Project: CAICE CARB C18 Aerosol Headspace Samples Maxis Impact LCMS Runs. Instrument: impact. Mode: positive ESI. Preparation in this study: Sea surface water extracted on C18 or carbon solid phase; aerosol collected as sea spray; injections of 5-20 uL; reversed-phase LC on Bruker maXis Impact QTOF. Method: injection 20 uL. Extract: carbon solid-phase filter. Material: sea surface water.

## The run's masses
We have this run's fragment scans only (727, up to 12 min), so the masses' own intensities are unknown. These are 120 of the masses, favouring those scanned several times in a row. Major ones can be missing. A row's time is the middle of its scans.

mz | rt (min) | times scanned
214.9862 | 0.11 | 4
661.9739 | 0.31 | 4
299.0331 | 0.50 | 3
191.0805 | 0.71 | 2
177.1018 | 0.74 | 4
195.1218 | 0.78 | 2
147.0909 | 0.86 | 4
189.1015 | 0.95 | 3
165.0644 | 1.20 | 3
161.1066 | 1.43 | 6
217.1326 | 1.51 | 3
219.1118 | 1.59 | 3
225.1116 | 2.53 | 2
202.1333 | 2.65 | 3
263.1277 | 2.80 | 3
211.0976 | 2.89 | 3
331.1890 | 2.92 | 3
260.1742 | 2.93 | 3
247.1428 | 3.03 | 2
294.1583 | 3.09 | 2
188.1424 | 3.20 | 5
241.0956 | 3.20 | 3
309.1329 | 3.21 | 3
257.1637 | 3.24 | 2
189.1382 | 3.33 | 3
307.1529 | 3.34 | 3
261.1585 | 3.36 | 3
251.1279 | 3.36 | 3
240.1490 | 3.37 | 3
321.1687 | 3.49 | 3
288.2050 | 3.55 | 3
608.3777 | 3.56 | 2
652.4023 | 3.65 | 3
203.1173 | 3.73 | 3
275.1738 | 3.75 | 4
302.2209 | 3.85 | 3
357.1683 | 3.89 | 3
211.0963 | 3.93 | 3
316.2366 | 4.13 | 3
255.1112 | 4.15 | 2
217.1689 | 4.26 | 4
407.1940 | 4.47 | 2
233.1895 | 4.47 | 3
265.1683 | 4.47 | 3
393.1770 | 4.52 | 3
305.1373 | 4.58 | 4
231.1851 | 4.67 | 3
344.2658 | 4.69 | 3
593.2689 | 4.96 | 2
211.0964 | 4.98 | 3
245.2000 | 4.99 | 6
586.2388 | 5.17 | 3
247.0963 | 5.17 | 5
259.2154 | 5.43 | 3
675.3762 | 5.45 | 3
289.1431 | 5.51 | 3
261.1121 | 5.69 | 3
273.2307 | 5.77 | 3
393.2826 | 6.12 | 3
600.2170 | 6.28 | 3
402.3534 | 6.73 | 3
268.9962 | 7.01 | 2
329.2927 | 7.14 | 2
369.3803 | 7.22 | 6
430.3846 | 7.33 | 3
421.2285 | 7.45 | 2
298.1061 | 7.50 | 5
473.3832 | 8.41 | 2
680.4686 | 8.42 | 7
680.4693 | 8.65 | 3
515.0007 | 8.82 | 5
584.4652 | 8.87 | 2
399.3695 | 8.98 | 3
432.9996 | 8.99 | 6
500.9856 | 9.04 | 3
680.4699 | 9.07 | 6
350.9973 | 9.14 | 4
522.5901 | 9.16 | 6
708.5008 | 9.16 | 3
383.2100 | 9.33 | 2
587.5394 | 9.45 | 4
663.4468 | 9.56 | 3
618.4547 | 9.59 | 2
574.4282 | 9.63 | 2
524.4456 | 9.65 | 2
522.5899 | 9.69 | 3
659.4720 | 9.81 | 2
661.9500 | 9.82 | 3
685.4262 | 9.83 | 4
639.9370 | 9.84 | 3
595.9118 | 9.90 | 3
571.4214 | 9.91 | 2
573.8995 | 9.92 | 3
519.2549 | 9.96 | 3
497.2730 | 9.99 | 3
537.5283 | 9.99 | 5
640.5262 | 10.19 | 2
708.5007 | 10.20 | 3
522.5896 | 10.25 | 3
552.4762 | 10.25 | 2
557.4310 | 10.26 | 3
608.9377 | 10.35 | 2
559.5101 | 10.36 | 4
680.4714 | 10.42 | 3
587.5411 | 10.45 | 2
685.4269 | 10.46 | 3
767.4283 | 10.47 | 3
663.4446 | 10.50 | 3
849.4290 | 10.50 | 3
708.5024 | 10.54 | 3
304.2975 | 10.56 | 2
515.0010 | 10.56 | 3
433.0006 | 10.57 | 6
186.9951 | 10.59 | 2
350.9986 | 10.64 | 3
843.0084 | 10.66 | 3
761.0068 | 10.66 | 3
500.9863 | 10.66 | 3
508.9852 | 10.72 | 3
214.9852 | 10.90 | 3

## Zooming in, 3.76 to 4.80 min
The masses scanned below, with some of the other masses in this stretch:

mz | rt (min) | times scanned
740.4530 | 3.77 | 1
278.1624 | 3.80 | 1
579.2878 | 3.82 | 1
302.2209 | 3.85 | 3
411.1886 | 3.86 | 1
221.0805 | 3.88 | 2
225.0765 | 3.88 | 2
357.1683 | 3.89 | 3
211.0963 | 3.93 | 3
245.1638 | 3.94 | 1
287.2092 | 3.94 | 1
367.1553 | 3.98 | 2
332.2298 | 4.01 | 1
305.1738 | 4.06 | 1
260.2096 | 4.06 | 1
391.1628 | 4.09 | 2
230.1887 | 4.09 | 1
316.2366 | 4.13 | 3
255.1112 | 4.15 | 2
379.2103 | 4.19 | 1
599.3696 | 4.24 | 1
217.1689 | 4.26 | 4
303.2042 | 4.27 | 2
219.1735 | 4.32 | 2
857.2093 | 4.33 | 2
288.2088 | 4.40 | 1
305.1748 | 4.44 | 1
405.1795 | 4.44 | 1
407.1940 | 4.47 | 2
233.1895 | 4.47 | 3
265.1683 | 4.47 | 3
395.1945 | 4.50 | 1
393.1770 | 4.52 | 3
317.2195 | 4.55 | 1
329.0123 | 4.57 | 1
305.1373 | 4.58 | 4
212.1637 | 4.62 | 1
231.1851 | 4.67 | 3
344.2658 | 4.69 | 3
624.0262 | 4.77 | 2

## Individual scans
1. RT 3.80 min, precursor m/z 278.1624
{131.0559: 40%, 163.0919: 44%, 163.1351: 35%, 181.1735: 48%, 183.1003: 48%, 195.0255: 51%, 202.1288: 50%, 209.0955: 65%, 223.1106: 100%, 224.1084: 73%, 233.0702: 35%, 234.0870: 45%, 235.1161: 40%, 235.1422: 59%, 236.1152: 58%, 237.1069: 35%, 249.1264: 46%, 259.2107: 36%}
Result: Losses from the precursor: C3H6 to 236.1152.

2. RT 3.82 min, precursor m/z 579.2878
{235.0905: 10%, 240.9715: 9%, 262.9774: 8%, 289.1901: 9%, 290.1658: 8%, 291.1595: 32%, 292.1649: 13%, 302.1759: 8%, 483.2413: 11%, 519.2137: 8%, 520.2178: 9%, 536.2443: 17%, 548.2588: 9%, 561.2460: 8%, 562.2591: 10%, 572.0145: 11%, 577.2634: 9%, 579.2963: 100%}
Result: Losses from the precursor: NH3 to 562.2591, C3H9N to 520.2178.

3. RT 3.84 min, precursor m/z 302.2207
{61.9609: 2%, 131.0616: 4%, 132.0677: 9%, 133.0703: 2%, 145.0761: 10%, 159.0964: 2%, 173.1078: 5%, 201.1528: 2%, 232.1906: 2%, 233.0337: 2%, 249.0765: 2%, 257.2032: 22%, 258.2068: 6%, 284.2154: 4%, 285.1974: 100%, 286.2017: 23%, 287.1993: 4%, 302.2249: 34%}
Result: Assigned product ions: 285.1974 C18H25N2O+, 257.2032 C17H25N2+. Ion C18H28N3O+, likely [M+H]+ of C18H27N3O; structure open. Estimated probability 0.92.
Ranked candidates for C18H27N3O [M+H]+: NC(=O)CCCCCCCCCCc1nc2ccccc2[nH]1 (in silico) 0.21 | none of these 0.79

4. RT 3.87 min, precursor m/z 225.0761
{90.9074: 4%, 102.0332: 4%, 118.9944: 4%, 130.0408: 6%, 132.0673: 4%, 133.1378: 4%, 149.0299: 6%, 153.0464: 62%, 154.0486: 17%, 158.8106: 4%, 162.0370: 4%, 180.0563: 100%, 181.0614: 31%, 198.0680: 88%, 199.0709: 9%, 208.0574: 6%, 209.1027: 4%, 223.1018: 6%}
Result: Fragment formulas: 198.0680 C11H8N3O+, 180.0563 C11H6N3+, 130.0408 C7H4N3+, 102.0332 C7H4N+. Ion C12H9N4O+, likely [M+H]+ of C12H8N4O; structure open. Estimated probability 0.96.

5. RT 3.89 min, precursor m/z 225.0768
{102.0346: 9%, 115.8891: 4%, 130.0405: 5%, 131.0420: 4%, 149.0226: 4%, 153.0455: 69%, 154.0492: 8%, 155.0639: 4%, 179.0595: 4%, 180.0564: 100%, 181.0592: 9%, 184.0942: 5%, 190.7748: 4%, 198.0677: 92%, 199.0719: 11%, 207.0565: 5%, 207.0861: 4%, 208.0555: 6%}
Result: Assigned ions: 198.0677 C11H8N3O+, 180.0564 C11H6N3+, 130.0405 C7H4N3+, 102.0346 C7H4N+. Ion C12H9N4O+, likely [M+H]+ of C12H8N4O; structure open. Estimated probability 0.97.

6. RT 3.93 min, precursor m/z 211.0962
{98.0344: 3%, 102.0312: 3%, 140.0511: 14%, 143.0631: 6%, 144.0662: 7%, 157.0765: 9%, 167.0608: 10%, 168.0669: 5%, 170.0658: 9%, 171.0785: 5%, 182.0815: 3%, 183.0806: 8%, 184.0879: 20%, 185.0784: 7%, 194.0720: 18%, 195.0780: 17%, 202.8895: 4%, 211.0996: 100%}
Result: Assigned ions: 194.0720 C12H8N3+, 184.0879 C11H10N3+, 167.0608 C11H7N2+, 157.0765 C10H9N2+, 140.0511 C10H6N+. Composition C12H11N4+; not identified further. Estimated probability 0.94.

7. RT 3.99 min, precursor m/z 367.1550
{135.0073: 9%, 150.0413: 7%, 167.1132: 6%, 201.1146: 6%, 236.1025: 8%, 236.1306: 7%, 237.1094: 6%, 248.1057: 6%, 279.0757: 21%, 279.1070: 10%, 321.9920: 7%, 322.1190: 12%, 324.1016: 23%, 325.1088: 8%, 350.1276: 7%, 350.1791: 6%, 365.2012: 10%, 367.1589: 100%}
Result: Losses from the precursor: NH3 to 350.1276, C3H6 to 325.1088.

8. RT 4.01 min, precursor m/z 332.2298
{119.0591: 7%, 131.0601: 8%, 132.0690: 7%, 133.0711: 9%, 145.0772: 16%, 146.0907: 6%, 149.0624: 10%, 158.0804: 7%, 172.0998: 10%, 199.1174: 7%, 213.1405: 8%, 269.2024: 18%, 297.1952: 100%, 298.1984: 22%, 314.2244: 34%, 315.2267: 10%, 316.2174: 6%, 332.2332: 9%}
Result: Losses from the precursor: H2O + NH3 to 297.1952. By mass alone: 146.0907 C5H12N3O2+.

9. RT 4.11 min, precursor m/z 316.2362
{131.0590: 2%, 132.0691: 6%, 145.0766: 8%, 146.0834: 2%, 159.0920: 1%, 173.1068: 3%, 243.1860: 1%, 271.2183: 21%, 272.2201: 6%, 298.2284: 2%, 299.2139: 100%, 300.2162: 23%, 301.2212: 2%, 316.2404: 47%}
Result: Ion C19H30N3O+, likely [M+H]+ of C19H29N3O; structure open. Estimated probability 0.98.
Ranked candidates for C19H29N3O [M+H]+: NC(=O)CCCCCCCCCCCc1nc2ccccc2[nH]1 (in silico) 0.21 | none of these 0.79

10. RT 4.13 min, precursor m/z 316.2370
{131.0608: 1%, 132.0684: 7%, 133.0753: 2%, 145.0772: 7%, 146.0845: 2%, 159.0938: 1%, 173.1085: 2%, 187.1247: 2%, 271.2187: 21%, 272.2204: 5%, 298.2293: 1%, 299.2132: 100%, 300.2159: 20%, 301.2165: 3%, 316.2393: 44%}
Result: Peaks explained: 299.2132 C19H27N2O+, 271.2187 C18H27N2+, 145.0772 C9H9N2+. Ion C19H30N3O+, likely [M+H]+ of C19H29N3O; structure open. Estimated probability 0.98.
Ranked candidates for C19H29N3O [M+H]+: NC(=O)CCCCCCCCCCCc1nc2ccccc2[nH]1 (in silico) 0.21 | none of these 0.79

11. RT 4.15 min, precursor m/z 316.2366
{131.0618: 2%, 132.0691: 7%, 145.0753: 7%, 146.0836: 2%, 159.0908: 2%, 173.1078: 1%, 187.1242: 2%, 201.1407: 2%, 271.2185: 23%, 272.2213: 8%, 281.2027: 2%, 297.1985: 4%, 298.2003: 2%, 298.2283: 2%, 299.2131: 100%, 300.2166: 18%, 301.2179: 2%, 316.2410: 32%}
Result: Fragments: 299.2131 C19H27N2O+, 271.2185 C18H27N2+, 145.0753 C9H9N2+. Ion C19H30N3O+, likely [M+H]+ of C19H29N3O; structure open. Estimated probability 0.98.
Ranked candidates for C19H29N3O [M+H]+: NC(=O)CCCCCCCCCCCc1nc2ccccc2[nH]1 (in silico) 0.21 | none of these 0.79

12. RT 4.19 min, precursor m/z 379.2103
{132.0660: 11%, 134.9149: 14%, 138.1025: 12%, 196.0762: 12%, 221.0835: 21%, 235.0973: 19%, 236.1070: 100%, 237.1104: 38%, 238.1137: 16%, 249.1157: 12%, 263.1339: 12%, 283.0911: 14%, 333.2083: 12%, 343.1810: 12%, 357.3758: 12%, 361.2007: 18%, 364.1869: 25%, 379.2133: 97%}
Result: Losses from the precursor: H2O to 361.2007, CH2O2 to 333.2083.

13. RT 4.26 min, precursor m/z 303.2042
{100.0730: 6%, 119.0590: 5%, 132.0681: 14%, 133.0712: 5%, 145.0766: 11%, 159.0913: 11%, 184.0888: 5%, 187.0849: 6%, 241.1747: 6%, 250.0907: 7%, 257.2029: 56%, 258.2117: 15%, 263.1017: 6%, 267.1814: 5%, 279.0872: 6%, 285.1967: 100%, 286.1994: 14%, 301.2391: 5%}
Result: Peaks explained: 285.1967 C18H25N2O+, 257.2029 C17H25N2+, 159.0913 C10H11N2+, 145.0766 C9H9N2+. Ion C18H27N2O2+, likely [M+H]+ of C18H26N2O2; structure open. Estimated probability 0.94.
Ranked candidates for C18H26N2O2 [M+H]+: O=C(O)CCCCCCCCCCc1nc2ccccc2[nH]1 (in silico) 0.22 | none of these 0.78

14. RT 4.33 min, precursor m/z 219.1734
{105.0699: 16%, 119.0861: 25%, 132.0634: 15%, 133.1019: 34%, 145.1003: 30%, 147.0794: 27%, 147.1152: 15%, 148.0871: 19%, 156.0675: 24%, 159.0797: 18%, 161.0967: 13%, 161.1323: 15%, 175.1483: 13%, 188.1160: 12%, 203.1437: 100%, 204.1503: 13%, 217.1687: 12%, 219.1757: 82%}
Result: Fragment formulas: 203.1437 C14H19O+, 147.0794 C10H11O+, 145.1003 C11H13+, 133.1019 C10H13+. Composition C15H23O+; not identified further. Estimated probability 0.98.

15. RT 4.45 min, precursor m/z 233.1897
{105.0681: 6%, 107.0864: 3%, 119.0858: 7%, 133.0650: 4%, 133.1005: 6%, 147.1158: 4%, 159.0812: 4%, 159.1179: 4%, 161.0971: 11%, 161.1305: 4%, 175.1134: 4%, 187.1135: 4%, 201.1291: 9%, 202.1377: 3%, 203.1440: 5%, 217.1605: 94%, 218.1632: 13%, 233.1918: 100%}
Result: Fragments: 217.1605 C15H21O+, 161.0971 C11H13O+. Composition C16H25O+; not identified further. Estimated probability 0.99.

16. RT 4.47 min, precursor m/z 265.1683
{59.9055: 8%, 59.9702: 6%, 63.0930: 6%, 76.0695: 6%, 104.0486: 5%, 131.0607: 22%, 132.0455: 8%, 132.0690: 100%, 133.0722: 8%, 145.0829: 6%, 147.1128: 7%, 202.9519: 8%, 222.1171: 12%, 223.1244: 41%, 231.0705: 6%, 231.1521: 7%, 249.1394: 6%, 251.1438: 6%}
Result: Fragments: 249.1394 C17H17N2+, 223.1244 C15H15N2+, 131.0607 C8H7N2+. Ion C18H21N2+, likely [M+H]+ of C18H20N2; structure open. Estimated probability 0.94.
Ranked candidates for C18H20N2 [M+H]+: 2-[2-(3-propan-2-ylphenyl)ethyl]-1H-benzimidazole, CC(C)c1cccc(CCc2nc3ccccc3[nH]2)c1 0.29 | none of these 0.71

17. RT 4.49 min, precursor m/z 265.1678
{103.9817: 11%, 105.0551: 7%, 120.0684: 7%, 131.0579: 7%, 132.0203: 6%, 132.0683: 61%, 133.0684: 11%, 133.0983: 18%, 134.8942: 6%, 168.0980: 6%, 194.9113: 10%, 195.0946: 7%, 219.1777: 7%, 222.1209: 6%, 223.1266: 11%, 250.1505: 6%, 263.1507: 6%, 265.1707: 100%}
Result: Ion formula probably C18H21N2+.

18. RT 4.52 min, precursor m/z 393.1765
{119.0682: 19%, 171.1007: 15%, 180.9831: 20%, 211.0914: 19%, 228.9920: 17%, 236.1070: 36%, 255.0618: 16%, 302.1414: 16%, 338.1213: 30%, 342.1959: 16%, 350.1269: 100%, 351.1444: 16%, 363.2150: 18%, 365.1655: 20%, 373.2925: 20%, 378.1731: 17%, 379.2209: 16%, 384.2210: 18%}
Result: No confident match or formula.

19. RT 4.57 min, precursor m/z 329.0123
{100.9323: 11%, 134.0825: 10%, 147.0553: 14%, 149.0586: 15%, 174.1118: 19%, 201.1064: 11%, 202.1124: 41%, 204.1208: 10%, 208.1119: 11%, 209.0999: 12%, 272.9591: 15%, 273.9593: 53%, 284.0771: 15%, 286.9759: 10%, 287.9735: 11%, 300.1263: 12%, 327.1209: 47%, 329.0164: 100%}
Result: Unassigned.

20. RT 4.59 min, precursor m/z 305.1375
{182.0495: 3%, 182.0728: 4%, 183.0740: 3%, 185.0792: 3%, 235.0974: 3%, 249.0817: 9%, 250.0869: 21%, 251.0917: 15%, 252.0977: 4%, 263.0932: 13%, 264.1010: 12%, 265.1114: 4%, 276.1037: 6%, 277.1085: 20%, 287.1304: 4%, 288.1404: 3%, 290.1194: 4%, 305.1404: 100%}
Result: Losses from the precursor: H2O to 287.1304, C2H4 to 277.1085, C3H6 to 263.0932. Formula candidates: C18H17N4O+, score 0.56; C17H22ClN2O+, score 0.10. The first would be C18H16N4O as [M+H]+. Assuming C18H17N4O+: assigned product ions: 277.1085 C16H13N4O+, 263.0932 C15H11N4O+, 251.0917 C14H11N4O+.

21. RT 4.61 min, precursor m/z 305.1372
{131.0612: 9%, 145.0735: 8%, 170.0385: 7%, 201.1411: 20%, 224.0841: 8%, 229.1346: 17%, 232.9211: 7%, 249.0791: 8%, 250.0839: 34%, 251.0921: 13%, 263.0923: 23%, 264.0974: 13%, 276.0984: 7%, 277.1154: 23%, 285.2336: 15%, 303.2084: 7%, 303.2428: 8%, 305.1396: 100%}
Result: Losses from the precursor: C3H6 to 263.0923.

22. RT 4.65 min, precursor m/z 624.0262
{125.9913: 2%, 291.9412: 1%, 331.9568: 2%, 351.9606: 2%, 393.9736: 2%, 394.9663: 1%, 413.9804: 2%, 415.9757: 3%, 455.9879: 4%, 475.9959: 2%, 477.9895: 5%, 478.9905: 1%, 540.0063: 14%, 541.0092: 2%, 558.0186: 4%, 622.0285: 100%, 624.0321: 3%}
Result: Likely inorganic or metal-containing ion. A better scan would help confirm this. Estimated probability 0.56.

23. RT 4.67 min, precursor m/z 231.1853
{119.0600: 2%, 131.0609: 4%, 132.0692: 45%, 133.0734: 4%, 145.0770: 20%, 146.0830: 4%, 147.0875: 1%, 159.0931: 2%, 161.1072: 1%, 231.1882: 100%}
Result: Fragments: 145.0770 C9H9N2+, 131.0609 C8H7N2+. Tentatively 2-octyl-1H-benzimidazole, CCCCCCCCc1nc2ccccc2[nH]1 (C15H22N2, [M+H]+). Estimated probability 0.68. Class: Benzimidazoles.
Ranked candidates for C15H22N2 [M+H]+: 2-octyl-1H-benzimidazole, CCCCCCCCc1nc2ccccc2[nH]1 0.68 | none of these 0.32

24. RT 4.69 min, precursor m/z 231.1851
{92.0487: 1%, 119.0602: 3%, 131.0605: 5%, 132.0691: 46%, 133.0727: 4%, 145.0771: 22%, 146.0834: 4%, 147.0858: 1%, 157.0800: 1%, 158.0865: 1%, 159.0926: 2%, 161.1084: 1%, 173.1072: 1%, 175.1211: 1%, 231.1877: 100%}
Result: Peaks explained: 145.0771 C9H9N2+, 131.0605 C8H7N2+, 119.0602 C7H7N2+. Tentatively 2-octyl-1H-benzimidazole, CCCCCCCCc1nc2ccccc2[nH]1 (C15H22N2, [M+H]+). Estimated probability 0.68. Class: Benzimidazoles.
Ranked candidates for C15H22N2 [M+H]+: 2-octyl-1H-benzimidazole, CCCCCCCCc1nc2ccccc2[nH]1 0.68 | none of these 0.32

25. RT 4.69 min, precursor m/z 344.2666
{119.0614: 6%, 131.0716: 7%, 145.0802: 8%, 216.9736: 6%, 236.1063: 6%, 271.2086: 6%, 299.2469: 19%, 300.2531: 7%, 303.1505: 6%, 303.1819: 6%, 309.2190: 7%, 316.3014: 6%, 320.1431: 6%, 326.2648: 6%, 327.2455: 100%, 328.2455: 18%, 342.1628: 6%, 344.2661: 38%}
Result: Losses from the precursor: CH3NO to 299.2469. Formula candidates: C21H34N3O+, score 0.15.

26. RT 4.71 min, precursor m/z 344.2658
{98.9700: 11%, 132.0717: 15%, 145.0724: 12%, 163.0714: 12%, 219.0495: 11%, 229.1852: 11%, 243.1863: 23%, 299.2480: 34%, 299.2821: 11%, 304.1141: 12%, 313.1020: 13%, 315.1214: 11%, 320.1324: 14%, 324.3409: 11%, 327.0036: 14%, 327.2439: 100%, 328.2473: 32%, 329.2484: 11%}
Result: Losses from the precursor: CH3NO to 299.2480. Formula candidates: C21H34N3O+, score 0.21.

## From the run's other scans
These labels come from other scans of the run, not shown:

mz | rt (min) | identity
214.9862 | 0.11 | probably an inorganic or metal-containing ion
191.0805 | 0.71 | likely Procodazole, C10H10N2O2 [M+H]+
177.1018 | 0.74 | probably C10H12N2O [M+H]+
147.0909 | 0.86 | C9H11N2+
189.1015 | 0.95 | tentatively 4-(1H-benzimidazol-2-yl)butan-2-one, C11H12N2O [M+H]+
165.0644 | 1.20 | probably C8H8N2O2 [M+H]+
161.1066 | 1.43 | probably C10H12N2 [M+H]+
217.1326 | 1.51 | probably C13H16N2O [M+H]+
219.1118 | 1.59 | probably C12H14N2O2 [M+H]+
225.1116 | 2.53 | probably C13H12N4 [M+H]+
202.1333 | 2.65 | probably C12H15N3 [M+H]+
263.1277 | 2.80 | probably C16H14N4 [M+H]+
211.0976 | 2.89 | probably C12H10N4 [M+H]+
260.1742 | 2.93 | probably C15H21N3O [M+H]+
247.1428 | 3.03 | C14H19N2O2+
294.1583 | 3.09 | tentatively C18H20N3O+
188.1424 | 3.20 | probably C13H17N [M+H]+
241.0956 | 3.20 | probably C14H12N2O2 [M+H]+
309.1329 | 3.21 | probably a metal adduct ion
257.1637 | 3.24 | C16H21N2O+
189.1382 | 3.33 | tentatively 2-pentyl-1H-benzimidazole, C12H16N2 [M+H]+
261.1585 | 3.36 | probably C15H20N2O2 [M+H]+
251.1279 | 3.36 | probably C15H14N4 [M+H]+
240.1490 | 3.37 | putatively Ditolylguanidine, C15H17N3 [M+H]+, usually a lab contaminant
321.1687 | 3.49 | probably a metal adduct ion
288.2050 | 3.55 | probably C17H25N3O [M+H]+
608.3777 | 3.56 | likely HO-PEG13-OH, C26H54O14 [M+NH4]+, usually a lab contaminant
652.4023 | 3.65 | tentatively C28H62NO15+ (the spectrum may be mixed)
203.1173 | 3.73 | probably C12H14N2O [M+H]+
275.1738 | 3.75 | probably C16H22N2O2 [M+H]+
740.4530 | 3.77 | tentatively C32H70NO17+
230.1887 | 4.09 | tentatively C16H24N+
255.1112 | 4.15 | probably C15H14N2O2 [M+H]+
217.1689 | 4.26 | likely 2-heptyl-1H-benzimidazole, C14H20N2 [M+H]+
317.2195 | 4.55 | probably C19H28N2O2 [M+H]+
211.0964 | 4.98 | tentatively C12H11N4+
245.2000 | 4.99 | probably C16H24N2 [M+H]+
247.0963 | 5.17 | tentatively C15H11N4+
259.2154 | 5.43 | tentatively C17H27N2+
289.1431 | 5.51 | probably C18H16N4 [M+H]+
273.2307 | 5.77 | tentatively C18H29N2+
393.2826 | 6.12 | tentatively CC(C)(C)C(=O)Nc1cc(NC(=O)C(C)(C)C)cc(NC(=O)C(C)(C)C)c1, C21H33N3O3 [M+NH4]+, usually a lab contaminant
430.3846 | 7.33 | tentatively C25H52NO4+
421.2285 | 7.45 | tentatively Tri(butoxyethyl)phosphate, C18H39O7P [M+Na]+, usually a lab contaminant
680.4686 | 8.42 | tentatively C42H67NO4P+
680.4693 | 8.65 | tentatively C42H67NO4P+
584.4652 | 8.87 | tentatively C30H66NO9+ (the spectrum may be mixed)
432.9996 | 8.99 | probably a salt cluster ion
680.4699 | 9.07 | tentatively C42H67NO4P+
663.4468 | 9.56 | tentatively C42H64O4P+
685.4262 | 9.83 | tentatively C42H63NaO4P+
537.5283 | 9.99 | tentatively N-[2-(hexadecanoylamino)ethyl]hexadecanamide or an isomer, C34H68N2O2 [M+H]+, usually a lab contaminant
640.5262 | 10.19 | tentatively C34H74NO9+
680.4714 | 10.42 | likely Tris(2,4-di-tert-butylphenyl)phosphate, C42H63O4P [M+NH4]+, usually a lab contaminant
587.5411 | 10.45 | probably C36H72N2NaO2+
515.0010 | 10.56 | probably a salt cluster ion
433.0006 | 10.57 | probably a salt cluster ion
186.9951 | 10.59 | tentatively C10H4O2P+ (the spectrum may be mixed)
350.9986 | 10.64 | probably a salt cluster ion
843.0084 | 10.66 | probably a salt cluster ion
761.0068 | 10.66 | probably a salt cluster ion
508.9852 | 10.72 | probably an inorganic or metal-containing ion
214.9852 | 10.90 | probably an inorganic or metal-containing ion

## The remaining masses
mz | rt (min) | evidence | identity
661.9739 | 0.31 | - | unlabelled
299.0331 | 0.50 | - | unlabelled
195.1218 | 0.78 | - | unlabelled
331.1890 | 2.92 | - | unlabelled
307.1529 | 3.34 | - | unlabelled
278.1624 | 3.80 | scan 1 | unlabelled
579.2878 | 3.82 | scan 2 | unlabelled
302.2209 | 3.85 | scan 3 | probably C18H27N3O [M+H]+
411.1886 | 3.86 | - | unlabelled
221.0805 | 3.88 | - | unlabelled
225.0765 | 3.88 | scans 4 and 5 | probably C12H8N4O [M+H]+
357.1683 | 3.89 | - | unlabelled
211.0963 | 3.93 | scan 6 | C12H11N4+
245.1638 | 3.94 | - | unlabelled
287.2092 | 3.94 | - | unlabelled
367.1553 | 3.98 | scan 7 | unlabelled
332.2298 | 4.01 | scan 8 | unlabelled
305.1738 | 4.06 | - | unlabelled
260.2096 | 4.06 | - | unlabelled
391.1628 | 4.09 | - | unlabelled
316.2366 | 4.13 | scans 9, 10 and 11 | probably C19H29N3O [M+H]+
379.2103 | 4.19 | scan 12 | unlabelled
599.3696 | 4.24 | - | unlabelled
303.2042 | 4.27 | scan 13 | probably C18H26N2O2 [M+H]+
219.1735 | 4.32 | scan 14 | C15H23O+
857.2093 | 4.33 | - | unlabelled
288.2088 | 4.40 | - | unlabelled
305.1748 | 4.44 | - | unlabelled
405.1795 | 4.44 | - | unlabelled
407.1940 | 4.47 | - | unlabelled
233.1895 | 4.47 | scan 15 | C16H25O+
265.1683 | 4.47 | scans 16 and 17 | probably C18H20N2 [M+H]+
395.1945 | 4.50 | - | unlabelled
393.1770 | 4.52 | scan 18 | unlabelled
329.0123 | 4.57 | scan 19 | unlabelled
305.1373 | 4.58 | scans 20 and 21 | unlabelled
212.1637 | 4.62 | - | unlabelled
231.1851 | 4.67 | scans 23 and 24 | tentatively 2-octyl-1H-benzimidazole, C15H22N2 [M+H]+
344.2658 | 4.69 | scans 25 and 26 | unlabelled
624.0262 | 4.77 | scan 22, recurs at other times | probably an inorganic or metal-containing ion (perhaps background, or a peak's tail)
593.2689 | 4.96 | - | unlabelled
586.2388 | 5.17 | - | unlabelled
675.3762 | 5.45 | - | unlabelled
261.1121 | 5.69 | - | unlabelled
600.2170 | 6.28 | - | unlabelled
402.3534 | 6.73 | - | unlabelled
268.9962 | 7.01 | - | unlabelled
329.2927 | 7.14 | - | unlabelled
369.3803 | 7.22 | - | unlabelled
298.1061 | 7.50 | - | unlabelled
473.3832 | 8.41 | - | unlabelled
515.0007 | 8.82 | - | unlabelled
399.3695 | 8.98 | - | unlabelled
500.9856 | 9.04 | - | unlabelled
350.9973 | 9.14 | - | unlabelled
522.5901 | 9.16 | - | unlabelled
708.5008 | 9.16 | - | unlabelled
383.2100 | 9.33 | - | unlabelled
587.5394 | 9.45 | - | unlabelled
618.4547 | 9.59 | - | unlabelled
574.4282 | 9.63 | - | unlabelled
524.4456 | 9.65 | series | likely a PEG-type polymer or detergent, one of a series 44.026 Da apart in neutral mass
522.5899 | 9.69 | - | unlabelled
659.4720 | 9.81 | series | likely a PEG-type polymer or detergent, one of a series 44.026 Da apart in neutral mass
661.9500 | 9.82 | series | likely a PEG-type polymer or detergent, one of a series 44.026 Da apart in neutral mass
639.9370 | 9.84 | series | likely a PEG-type polymer or detergent, one of a series 44.026 Da apart in neutral mass
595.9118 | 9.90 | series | likely a PEG-type polymer or detergent, one of a series 44.026 Da apart in neutral mass
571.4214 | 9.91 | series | likely a PEG-type polymer or detergent, one of a series 44.026 Da apart in neutral mass
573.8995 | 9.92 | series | likely a PEG-type polymer or detergent, one of a series 44.026 Da apart in neutral mass
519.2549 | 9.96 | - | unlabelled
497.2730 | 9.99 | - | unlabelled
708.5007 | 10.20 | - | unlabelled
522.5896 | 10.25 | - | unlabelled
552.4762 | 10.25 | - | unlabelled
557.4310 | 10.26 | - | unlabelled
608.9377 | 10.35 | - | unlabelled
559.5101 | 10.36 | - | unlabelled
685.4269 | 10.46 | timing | probably [M+Na]+ of the molecule that gives 680.4714 (likely Tris(2,4-di-tert-butylphenyl)phosphate), usually a lab contaminant
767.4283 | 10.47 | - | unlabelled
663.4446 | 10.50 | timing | probably [M+H]+ of the molecule that gives 680.4714 (likely Tris(2,4-di-tert-butylphenyl)phosphate), usually a lab contaminant
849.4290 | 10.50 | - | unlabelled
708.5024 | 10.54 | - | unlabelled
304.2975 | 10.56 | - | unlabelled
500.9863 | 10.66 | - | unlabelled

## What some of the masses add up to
- At 10.42 min, 3 masses probably come from one molecule, likely Tris(2,4-di-tert-butylphenyl)phosphate (C42H63O4P), usually a lab contaminant: 680.4714 [M+NH4]+, 663.4446 [M+H]+ and 685.4269 [M+Na]+.